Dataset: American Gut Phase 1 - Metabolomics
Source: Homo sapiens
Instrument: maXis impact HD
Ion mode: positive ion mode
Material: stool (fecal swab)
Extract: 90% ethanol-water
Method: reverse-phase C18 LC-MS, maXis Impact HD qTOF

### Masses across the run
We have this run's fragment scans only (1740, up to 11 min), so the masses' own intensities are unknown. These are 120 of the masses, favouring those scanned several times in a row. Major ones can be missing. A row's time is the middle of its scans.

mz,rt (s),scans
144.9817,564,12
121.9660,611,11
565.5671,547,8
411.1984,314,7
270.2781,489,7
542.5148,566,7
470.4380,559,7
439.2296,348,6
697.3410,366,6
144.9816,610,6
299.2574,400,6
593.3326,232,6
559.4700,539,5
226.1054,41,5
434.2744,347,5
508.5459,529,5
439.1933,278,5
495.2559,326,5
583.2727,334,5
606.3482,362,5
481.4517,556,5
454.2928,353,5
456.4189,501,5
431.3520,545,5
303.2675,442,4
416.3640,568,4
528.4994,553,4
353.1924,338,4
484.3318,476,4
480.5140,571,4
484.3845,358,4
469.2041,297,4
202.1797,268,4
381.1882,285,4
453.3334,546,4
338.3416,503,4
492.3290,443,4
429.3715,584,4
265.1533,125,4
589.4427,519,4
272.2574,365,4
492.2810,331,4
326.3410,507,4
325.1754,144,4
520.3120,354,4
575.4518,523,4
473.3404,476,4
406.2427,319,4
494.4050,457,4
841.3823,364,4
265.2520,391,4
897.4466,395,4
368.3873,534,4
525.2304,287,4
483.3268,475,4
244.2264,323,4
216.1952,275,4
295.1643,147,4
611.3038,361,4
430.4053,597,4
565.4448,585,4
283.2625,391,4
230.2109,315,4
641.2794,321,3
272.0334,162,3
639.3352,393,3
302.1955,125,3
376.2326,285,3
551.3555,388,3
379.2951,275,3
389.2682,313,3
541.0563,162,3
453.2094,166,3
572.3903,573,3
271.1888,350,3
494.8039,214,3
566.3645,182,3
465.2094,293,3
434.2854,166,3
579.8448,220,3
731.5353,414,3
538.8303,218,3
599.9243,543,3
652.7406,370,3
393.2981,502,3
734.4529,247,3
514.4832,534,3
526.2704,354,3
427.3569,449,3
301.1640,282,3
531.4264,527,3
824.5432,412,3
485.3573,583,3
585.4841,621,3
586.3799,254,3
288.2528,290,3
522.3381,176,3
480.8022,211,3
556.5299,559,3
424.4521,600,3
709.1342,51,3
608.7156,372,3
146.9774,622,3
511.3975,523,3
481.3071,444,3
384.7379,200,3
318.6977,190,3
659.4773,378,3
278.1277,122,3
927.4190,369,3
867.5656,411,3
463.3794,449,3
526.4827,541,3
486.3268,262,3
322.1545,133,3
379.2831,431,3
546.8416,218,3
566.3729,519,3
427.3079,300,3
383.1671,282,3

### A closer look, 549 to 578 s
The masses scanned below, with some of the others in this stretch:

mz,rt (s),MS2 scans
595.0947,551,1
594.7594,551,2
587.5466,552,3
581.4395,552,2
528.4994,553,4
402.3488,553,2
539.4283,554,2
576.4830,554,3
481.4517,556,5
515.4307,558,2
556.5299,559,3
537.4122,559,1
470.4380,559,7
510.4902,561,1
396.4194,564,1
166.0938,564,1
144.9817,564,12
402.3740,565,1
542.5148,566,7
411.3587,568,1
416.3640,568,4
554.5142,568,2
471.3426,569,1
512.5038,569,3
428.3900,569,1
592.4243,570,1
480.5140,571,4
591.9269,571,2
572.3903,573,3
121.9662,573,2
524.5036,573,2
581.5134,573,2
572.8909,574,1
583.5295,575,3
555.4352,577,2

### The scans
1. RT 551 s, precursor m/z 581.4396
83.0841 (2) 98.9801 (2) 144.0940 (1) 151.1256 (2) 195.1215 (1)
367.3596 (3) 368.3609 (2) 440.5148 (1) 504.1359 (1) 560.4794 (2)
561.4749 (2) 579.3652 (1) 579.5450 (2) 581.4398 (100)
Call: Best ion formula, uncertain: C32H62NaO7+. This ion alone may not settle the call.

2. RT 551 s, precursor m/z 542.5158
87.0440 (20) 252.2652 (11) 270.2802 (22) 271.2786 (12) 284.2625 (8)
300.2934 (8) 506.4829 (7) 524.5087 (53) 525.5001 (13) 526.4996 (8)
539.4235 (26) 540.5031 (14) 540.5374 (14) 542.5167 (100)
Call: Composition C33H68NO4+; not identified further. A better scan would help confirm this.

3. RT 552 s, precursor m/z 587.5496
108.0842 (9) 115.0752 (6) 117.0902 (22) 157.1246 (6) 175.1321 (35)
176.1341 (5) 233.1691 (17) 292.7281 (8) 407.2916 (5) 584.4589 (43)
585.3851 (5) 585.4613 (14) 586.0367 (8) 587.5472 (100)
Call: Best ion formula, uncertain: C36H72N2NaO2+. This ion alone may not settle the call.

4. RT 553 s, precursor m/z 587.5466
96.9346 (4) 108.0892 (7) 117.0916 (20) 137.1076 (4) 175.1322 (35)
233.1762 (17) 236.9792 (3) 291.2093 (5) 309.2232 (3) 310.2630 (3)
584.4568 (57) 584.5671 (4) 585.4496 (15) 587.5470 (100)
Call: Low-mass fragments fit 137.1076 C8H13N2+, 117.0916 C6H13O2+. Formula: undetermined. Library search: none.

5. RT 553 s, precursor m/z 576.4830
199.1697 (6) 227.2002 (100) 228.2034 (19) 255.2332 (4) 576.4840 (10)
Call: Tentatively CCCCCCCCCCCC(=O)OCCOCCOCCOCCOC(=O)CCCCCCCCCCC or a related isomer (C32H62O7, [M+NH4]+). Confidence 0.66. Likely class: Glycerolipids.
Fragment ions:
576.4840 = C32H66NO7+ precursor
227.2002 = C14H27O2+
199.1697 = C12H23O2+

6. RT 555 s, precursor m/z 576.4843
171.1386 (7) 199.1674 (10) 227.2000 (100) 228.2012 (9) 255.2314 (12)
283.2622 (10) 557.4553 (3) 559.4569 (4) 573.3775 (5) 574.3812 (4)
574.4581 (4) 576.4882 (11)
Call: Best ion formula, uncertain: C32H66NO7+. This ion alone may not settle the call. Confidence 0.80.
Fragment ions:
576.4882 = C32H66NO7+ precursor
283.2622 = C18H35O2+
255.2314 = C16H31O2+
227.2000 = C14H27O2+
171.1386 = C10H19O2+

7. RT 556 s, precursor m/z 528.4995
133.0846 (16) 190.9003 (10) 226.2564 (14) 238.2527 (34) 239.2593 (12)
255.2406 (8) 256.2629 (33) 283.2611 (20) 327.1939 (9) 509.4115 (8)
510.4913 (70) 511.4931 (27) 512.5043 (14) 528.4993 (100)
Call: Composition C32H66NO4+; not identified further.

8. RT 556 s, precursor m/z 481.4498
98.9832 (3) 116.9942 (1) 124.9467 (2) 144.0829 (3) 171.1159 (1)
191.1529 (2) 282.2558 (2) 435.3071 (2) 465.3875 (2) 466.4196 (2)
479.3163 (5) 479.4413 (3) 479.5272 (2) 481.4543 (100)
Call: Low-mass fragments fit 171.1159 C13H15+. Formula: undetermined. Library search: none.

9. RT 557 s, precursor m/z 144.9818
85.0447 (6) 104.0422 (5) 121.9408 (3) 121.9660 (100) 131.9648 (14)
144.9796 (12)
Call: Reads as inorganic or metal-containing ion. Confidence 0.80.

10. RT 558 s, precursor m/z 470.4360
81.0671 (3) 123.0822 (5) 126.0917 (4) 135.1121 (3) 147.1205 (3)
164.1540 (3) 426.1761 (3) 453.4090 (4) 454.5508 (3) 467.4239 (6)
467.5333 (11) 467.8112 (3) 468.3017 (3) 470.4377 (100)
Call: Neutral losses: NH3 to 453.4090. Low-mass fragments fit 135.1121 C5H15N2O2+, 126.0917 C7H12NO+. Formula: undetermined. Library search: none.

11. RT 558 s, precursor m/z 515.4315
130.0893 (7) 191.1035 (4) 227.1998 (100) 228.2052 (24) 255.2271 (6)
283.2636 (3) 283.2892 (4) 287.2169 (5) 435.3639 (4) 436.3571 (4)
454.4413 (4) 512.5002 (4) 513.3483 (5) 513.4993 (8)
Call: Ion C30H59O6+, likely [M+H]+ of C30H58O6; structure open. A better scan would help confirm this. Confidence 0.92.
Possible structures for C30H58O6 [M+H]+ (probability):
2-[2-(2-dodecanoyloxyethoxy)ethoxy]ethyl dodecanoate, CCCCCCCCCCCC(=O)OCCOCCOCCOC(=O)CCCCCCCCCCC (41%)
none of these (59%)
Fragment ions:
227.1998 = C14H27O2+

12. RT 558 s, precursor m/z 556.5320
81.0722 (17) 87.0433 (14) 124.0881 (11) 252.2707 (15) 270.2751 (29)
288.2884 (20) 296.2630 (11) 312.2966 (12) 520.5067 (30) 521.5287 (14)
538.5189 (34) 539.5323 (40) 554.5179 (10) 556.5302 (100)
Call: Best ion formula, uncertain: C34H70NO4+.

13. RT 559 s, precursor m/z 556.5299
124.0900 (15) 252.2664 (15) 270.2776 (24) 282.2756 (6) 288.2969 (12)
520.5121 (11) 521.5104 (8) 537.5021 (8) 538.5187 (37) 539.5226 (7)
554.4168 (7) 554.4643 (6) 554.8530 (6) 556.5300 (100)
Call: Composition C34H70NO4+; not identified further.

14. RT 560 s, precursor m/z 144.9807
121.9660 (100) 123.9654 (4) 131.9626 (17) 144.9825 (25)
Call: Reads as inorganic or metal-containing ion. Confidence 0.80.

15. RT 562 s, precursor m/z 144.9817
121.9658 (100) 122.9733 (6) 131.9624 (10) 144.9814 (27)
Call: Best ion formula, uncertain: C2H7ClO3P+. A better scan would help confirm this. Some main peaks are unassigned, so the spectrum may be mixed.

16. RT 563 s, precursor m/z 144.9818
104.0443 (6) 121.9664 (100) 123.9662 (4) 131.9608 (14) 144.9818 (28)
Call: Reads as inorganic or metal-containing ion. Confidence 0.80.

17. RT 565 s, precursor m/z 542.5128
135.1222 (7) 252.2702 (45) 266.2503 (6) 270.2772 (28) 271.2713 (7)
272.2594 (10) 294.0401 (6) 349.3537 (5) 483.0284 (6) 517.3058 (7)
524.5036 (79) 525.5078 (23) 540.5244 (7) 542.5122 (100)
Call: Ion C33H68NO4+, likely [M+H]+ of C33H67NO4; structure open. Confidence 0.96. Likely class: Sphingolipids.
Fragment ions:
542.5122 = C33H68NO4+ precursor
524.5036 = C33H66NO3+ loss of H2O
272.2594 = C16H34NO2+
270.2772 = C17H36NO+

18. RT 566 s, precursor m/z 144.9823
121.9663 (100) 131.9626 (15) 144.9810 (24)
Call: Reads as inorganic or metal-containing ion. Confidence 0.80.

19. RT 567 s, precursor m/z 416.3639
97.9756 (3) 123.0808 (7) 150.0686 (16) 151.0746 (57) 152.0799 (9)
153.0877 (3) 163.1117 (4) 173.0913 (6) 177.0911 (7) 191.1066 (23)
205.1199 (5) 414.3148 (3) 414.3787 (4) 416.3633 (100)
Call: Low-mass fragments fit 173.0913 C7H13N2O3+, 163.1117 C11H15O+, 123.0808 C8H11O+. Formula: undetermined. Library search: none.

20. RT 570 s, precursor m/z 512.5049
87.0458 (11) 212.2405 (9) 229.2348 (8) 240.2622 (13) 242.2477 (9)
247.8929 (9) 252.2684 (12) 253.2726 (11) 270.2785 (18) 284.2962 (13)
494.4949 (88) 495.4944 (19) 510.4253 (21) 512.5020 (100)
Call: Ion C32H66NO3+, likely [M+H]+ of C32H65NO3; structure open. Confidence 0.76. Likely class: Sphingolipids.
Fragment ions:
512.5020 = C32H66NO3+ precursor
494.4949 = C32H64NO2+ loss of H2O
270.2785 = C17H36NO+
252.2684 = C17H34N+
242.2477 = C15H32NO+

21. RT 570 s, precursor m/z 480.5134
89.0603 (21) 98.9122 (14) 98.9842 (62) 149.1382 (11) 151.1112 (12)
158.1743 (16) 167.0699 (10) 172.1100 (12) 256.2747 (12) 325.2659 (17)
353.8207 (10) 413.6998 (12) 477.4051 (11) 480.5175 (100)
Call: Low-mass fragments fit 89.0603 C4H9O2+. Formula: undetermined. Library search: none.

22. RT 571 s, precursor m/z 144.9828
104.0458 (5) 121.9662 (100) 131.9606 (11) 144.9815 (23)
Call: Reads as inorganic or metal-containing ion. Confidence 0.80.

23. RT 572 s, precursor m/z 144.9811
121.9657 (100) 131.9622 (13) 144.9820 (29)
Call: Reads as inorganic or metal-containing ion. Confidence 0.80.

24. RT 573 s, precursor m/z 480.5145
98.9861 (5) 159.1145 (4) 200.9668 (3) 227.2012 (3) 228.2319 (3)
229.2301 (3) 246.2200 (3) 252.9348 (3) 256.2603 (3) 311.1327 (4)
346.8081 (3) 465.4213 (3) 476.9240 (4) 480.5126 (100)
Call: Best ion formula, uncertain: C32H66NO+. A better scan would help confirm this.

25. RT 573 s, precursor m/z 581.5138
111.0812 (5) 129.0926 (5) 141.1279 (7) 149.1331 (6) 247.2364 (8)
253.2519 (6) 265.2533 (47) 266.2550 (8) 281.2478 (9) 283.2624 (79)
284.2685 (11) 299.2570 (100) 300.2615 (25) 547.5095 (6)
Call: Best ion formula, uncertain: C36H69O5+. Confidence 0.54.
Fragment ions:
299.2570 = C18H35O3+
283.2624 = C18H35O2+
281.2478 = C18H33O2+
265.2533 = C18H33O+
253.2519 = C17H33O+
149.1331 = C11H17+
141.1279 = C9H17O+
111.0812 = C7H11O+

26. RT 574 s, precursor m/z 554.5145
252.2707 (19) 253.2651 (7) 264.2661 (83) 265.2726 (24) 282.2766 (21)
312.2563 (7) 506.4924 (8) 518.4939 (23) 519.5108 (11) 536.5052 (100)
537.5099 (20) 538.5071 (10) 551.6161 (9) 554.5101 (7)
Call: Composition C34H68NO4+; not identified further. A better scan would help confirm this.

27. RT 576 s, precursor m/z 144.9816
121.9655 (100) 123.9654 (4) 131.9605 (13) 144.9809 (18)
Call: Reads as inorganic or metal-containing ion. Confidence 0.80.

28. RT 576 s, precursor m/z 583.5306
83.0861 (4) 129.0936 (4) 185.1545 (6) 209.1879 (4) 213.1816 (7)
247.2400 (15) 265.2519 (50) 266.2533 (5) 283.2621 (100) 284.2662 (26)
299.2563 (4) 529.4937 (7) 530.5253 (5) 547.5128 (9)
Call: Composition C36H71O5+; not identified further. A better scan would help confirm this. Confidence 0.96.
Possible structures for C36H70O5 [M+H]+ (probability):
12-(12-hydroxyoctadecanoyloxy)octadecanoic acid, CCCCCCC(O)CCCCCCCCCCC(=O)OC(CCCCCC)CCCCCCCCCCC(=O)O (26%)
12-(7-hydroxyoctadecanoyloxy)octadecanoic acid, CCCCCCCCCCCC(O)CCCCCC(=O)OC(CCCCCC)CCCCCCCCCCC(=O)O (7%)
none of these (67%)
Fragment ions:
529.4937 = C36H65O2+ loss of 3 H2O
299.2563 = C18H35O3+
283.2621 = C18H35O2+
265.2519 = C18H33O+
247.2400 = C18H31+
83.0861 = C6H11+

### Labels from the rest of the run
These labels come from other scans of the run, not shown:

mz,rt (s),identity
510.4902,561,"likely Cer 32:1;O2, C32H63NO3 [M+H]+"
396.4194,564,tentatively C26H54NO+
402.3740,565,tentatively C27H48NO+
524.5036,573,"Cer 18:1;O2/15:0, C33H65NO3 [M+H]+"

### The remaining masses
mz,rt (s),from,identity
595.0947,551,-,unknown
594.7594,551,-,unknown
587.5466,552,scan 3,tentatively C36H72N2NaO2+
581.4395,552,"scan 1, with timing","probably [M+Na]+ of the molecule that gives 576.4830 (C32H62O7), usually a lab contaminant"
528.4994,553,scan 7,probably C32H66NO4+
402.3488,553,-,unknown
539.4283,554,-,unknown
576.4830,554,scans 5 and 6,"tentatively CCCCCCCCCCCC(=O)OCCOCCOCCOCCOC(=O)CCCCCCCCCCC or an isomer, C32H62O7 [M+NH4]+, usually a lab contaminant"
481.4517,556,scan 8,unknown
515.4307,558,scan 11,probably C30H58O6 [M+H]+
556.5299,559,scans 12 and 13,tentatively C34H70NO4+
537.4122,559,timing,probably [M+Na]+ of the molecule that gives 515.4307 (C30H58O6)
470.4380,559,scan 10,unknown
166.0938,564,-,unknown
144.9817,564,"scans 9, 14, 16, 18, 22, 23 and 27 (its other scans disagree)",probably an inorganic or metal-containing ion
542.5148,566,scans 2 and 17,probably C33H67NO4 [M+H]+
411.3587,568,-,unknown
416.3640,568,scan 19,unknown
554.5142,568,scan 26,probably C34H68NO4+
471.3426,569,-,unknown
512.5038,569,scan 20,probably C32H65NO3 [M+H]+
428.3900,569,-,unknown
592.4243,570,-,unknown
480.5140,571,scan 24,tentatively C32H66NO+
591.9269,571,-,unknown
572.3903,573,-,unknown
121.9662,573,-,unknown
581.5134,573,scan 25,tentatively C36H69O5+
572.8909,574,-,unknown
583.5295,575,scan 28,probably C36H71O5+
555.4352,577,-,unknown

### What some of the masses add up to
- At 554 s, 2 masses probably come from one molecule, tentatively CCCCCCCCCCCC(=O)OCCOCCOCCOCCOC(=O)CCCCCCCCCCC or an isomer (C32H62O7), usually a lab contaminant: 576.4830 [M+NH4]+ and 581.4395 [M+Na]+.
- At 558 s, 2 masses probably come from one molecule, C30H58O6: 515.4307 [M+H]+ and 537.4122 [M+Na]+.